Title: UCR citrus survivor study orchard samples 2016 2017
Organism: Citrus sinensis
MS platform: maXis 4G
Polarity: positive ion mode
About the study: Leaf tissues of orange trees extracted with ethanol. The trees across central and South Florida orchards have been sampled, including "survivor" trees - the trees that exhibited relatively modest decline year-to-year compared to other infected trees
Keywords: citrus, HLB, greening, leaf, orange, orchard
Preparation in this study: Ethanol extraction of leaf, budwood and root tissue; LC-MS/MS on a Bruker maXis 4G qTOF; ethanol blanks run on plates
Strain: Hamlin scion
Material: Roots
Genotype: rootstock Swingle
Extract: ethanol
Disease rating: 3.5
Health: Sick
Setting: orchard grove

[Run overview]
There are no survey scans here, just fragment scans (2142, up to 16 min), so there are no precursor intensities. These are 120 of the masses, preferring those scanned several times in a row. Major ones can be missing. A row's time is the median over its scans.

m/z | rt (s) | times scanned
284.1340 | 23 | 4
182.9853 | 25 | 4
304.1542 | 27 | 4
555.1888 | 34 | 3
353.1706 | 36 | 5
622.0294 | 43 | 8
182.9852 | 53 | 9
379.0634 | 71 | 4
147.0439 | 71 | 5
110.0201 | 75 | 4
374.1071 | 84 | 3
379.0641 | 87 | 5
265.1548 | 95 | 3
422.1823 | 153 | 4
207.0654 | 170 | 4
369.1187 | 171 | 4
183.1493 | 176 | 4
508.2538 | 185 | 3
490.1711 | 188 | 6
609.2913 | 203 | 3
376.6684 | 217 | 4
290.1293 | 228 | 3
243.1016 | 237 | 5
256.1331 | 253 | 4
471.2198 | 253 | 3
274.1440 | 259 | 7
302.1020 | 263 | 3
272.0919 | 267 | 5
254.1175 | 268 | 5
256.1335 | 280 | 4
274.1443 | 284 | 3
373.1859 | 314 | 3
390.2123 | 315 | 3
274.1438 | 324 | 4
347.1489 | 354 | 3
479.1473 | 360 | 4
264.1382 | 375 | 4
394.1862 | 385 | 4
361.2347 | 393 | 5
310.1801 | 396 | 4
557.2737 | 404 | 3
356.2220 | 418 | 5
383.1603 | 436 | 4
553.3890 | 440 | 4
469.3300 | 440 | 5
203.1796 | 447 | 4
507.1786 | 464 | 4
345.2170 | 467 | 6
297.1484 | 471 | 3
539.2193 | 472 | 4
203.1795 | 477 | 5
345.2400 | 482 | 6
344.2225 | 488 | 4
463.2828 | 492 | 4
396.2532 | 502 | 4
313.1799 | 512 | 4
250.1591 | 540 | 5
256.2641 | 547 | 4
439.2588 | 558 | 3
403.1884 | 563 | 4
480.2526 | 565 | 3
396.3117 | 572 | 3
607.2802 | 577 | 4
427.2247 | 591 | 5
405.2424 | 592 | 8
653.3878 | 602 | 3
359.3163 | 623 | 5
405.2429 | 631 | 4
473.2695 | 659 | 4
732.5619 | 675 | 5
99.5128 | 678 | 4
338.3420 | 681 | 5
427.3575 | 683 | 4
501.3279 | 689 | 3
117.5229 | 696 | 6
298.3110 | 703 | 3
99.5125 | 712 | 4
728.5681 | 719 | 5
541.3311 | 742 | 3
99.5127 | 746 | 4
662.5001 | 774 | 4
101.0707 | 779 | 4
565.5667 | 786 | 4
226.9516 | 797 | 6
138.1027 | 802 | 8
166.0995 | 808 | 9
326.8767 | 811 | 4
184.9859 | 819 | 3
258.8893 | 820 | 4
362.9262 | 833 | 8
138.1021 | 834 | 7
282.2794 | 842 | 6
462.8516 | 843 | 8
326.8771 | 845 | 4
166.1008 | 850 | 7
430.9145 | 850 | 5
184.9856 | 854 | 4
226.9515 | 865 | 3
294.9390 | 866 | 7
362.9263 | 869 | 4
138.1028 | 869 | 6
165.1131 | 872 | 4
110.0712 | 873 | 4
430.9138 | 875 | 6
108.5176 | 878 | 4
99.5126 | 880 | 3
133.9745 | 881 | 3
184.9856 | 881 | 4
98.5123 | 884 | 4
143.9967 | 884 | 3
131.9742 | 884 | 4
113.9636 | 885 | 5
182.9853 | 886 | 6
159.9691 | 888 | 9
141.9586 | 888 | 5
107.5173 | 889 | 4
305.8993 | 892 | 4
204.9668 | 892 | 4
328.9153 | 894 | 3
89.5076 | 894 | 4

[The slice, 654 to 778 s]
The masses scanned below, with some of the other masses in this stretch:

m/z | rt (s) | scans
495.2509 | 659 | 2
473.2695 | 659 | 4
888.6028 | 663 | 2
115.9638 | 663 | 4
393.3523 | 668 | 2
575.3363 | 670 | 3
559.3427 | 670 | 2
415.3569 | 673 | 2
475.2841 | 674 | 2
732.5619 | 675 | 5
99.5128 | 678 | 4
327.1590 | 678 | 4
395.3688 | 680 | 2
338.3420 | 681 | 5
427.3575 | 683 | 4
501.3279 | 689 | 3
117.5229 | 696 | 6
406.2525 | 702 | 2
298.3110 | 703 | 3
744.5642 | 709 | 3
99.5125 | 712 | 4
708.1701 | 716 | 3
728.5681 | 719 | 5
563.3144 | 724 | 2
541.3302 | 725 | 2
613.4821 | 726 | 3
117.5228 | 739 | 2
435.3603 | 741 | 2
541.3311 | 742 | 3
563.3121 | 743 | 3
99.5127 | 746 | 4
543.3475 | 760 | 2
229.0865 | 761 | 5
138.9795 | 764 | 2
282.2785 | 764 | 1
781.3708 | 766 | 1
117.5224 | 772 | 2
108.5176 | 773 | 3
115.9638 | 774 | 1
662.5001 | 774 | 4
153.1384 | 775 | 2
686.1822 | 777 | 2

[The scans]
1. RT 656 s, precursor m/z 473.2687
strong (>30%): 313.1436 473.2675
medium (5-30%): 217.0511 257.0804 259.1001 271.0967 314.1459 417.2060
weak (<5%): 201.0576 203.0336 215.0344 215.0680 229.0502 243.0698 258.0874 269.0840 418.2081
Mass differences fit C4H8 to 417.2060. Candidate ion formulas, none certain: C23H41N2O6S+, score 0.16. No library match.

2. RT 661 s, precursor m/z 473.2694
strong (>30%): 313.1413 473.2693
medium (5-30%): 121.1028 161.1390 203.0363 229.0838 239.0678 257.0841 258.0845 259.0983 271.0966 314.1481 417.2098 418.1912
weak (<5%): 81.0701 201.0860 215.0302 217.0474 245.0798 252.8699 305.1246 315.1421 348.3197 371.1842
Mass differences fit C4H8 to 417.2098. Small ions: 161.1390 C6H17N4O+. Formula: undetermined. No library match.

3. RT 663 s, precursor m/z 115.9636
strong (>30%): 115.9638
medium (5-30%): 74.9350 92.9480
Likely inorganic or metal-containing ion. A better scan would help confirm this. Estimated probability 0.78.

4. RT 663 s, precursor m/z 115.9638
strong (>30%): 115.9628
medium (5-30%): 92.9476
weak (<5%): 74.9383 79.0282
Likely inorganic or metal-containing ion. A better scan would help confirm this. Estimated probability 0.78.

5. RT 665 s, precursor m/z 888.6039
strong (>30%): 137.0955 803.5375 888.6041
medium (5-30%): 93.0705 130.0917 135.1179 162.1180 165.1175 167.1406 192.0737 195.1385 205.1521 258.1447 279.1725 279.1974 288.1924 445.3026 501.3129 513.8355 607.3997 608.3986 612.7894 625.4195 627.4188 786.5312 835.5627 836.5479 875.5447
Small ions: 135.1179 C10H15+, 93.0705 C7H9+. Formula: undetermined. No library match.

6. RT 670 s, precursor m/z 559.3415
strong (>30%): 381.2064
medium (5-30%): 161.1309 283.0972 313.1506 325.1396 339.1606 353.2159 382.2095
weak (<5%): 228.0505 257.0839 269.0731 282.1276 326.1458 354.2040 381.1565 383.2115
Formula: undetermined. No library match.

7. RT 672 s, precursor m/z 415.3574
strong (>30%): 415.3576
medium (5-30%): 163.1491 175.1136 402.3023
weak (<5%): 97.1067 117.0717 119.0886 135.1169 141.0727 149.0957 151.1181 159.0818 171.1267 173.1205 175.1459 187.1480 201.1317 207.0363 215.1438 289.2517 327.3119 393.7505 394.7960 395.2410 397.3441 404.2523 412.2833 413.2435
Tentative composition C28H47O2+.

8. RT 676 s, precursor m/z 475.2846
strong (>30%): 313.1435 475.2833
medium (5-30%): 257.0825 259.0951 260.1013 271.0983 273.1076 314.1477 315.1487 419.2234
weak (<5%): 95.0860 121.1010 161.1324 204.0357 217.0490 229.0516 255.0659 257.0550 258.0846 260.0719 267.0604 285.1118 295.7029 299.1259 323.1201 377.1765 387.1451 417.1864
Mass differences fit C4H8 to 419.2234. Small ions: 161.1324 C12H17+. Formula: undetermined. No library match.

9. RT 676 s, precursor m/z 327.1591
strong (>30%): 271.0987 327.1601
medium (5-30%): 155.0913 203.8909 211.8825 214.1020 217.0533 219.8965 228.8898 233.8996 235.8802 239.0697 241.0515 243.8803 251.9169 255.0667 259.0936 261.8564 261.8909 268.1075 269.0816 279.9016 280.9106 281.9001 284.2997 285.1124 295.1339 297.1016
Composition C20H23O4+; not identified further.

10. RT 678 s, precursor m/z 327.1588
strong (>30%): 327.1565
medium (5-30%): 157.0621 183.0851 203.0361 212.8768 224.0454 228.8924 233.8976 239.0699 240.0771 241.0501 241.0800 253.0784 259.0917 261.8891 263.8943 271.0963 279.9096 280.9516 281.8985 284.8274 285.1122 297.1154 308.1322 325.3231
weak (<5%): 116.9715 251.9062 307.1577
Tentative composition C20H23O4+.

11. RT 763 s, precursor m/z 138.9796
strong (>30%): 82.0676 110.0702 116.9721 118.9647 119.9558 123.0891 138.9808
Probably not a sample metabolite as such: nickel adduct ion, NiC4H5N2+. Estimated probability 0.68.

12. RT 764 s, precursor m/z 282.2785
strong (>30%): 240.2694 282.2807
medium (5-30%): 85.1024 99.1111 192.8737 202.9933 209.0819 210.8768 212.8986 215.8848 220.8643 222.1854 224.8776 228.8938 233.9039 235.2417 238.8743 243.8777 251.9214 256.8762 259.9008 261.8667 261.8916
Tentative composition C18H36NO+. Much of the strong signal is not assigned to this ion.

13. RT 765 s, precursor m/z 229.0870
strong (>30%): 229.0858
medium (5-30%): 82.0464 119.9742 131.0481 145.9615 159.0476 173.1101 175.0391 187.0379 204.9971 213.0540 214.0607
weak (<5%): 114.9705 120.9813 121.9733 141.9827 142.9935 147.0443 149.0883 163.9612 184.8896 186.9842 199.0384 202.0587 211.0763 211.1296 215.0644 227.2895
Tentative composition C14H13O3+. Estimated probability 0.85.
Peak assignments: 131.0481 C9H7O+ (C5H6O2 lost); 147.0443 C9H7O2+ (C5H6O lost); 175.0391 C10H7O3+ (C4H6 lost); 187.0379 C11H7O3+ (C3H6 lost); 199.0384 C12H7O3+ (C2H6 lost); 211.0763 C14H11O2+ (H2O lost); 213.0540 C13H9O3+ (CH4 lost); 229.0858 C14H13O3+ precursor

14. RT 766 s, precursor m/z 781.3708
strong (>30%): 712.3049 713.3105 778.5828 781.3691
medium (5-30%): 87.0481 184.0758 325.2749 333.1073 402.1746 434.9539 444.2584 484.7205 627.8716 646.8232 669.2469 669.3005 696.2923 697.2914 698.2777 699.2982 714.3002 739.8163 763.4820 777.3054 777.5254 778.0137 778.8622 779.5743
Composition C48H54NaO8+; not identified further. A better scan would help confirm this.

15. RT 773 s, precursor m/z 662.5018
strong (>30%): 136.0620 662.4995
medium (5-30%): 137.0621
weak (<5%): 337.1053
Tentative composition C40H64N5O3+. A better scan would help confirm this. Estimated probability 0.72.
Possible structures for C40H63N5O3 [M+H]+ (probability): 0.24 adenosylhopane, CC(CCC1OC(n2cnc3c(N)ncnc32)C(O)C1O)C1CCC2(C)C1CCC1(C)C2CCC2C3(C)CCCC(C)(C)C3CCC21C; 0.12 CC(CCC1OC(n2cnc3c(N)ncnc32)C(O)C1O)C1CC2CCC3(C)C(CCC4C5(C)CCCC(C)(C)C5CCC43C)C2(C)C1; 0.64 not listed
Peak assignments: 136.0620 C5H6N5+; 662.4995 C40H64N5O3+ precursor

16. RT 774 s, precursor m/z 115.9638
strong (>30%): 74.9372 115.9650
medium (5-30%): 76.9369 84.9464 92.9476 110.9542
Likely inorganic or metal-containing ion. A better scan would help confirm this. Estimated probability 0.74.

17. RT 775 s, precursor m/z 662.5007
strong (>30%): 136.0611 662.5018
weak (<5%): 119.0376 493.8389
Ion C40H64N5O3+, likely [M+H]+ of C40H63N5O3; structure open. Estimated probability 0.81.
Possible structures for C40H63N5O3 [M+H]+ (probability): 0.52 adenosylhopane, CC(CCC1OC(n2cnc3c(N)ncnc32)C(O)C1O)C1CCC2(C)C1CCC1(C)C2CCC2C3(C)CCCC(C)(C)C3CCC21C; 0.48 not listed
Peak assignments: 136.0611 C5H6N5+; 662.5018 C40H64N5O3+ precursor

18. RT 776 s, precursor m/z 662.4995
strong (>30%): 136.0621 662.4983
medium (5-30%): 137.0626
Tentative composition C40H64N5O3+. A better scan would help confirm this. Estimated probability 0.72.
Possible structures for C40H63N5O3 [M+H]+ (probability): 0.24 adenosylhopane, CC(CCC1OC(n2cnc3c(N)ncnc32)C(O)C1O)C1CCC2(C)C1CCC1(C)C2CCC2C3(C)CCCC(C)(C)C3CCC21C; 0.12 CC(CCC1OC(n2cnc3c(N)ncnc32)C(O)C1O)C1CC2CCC3(C)C(CCC4C5(C)CCCC(C)(C)C5CCC43C)C2(C)C1; 0.64 not listed
Peak assignments: 136.0621 C5H6N5+; 662.4983 C40H64N5O3+ precursor

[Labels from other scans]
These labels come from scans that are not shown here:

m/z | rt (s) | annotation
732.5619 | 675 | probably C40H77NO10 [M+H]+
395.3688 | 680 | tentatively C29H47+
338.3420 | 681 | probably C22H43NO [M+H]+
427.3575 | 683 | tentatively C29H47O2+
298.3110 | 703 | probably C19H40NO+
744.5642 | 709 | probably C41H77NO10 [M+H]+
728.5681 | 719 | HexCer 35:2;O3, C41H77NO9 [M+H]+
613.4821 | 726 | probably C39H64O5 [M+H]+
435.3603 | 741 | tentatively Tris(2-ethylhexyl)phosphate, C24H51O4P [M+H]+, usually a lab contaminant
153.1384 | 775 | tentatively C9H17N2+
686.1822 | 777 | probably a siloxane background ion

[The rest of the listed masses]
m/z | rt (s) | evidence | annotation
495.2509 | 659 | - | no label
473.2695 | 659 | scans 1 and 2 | no label
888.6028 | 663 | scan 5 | no label
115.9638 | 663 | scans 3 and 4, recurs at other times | probably an inorganic or metal-containing ion (perhaps background, or a peak's tail)
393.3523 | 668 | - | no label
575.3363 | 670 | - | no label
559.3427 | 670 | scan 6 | no label
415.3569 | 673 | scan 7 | tentatively C28H47O2+
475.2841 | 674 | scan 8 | no label
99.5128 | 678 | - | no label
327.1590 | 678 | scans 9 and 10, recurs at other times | probably C20H23O4+ (perhaps background, or a peak's tail)
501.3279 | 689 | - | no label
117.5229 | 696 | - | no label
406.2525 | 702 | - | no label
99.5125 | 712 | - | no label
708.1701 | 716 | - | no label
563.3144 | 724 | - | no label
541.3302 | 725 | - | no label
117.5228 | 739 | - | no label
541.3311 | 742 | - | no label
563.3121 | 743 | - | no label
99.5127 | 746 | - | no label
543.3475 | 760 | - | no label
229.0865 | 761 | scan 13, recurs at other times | tentatively C14H13O3+ (perhaps background, or a peak's tail)
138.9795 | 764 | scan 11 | probably a nickel adduct ion
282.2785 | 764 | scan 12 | tentatively C18H36NO+ (the spectrum may be mixed)
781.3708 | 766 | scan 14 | probably C48H54NaO8+
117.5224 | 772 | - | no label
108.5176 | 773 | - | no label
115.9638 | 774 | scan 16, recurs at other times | probably an inorganic or metal-containing ion (perhaps background, or a peak's tail)
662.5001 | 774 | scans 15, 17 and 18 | probably C40H63N5O3 [M+H]+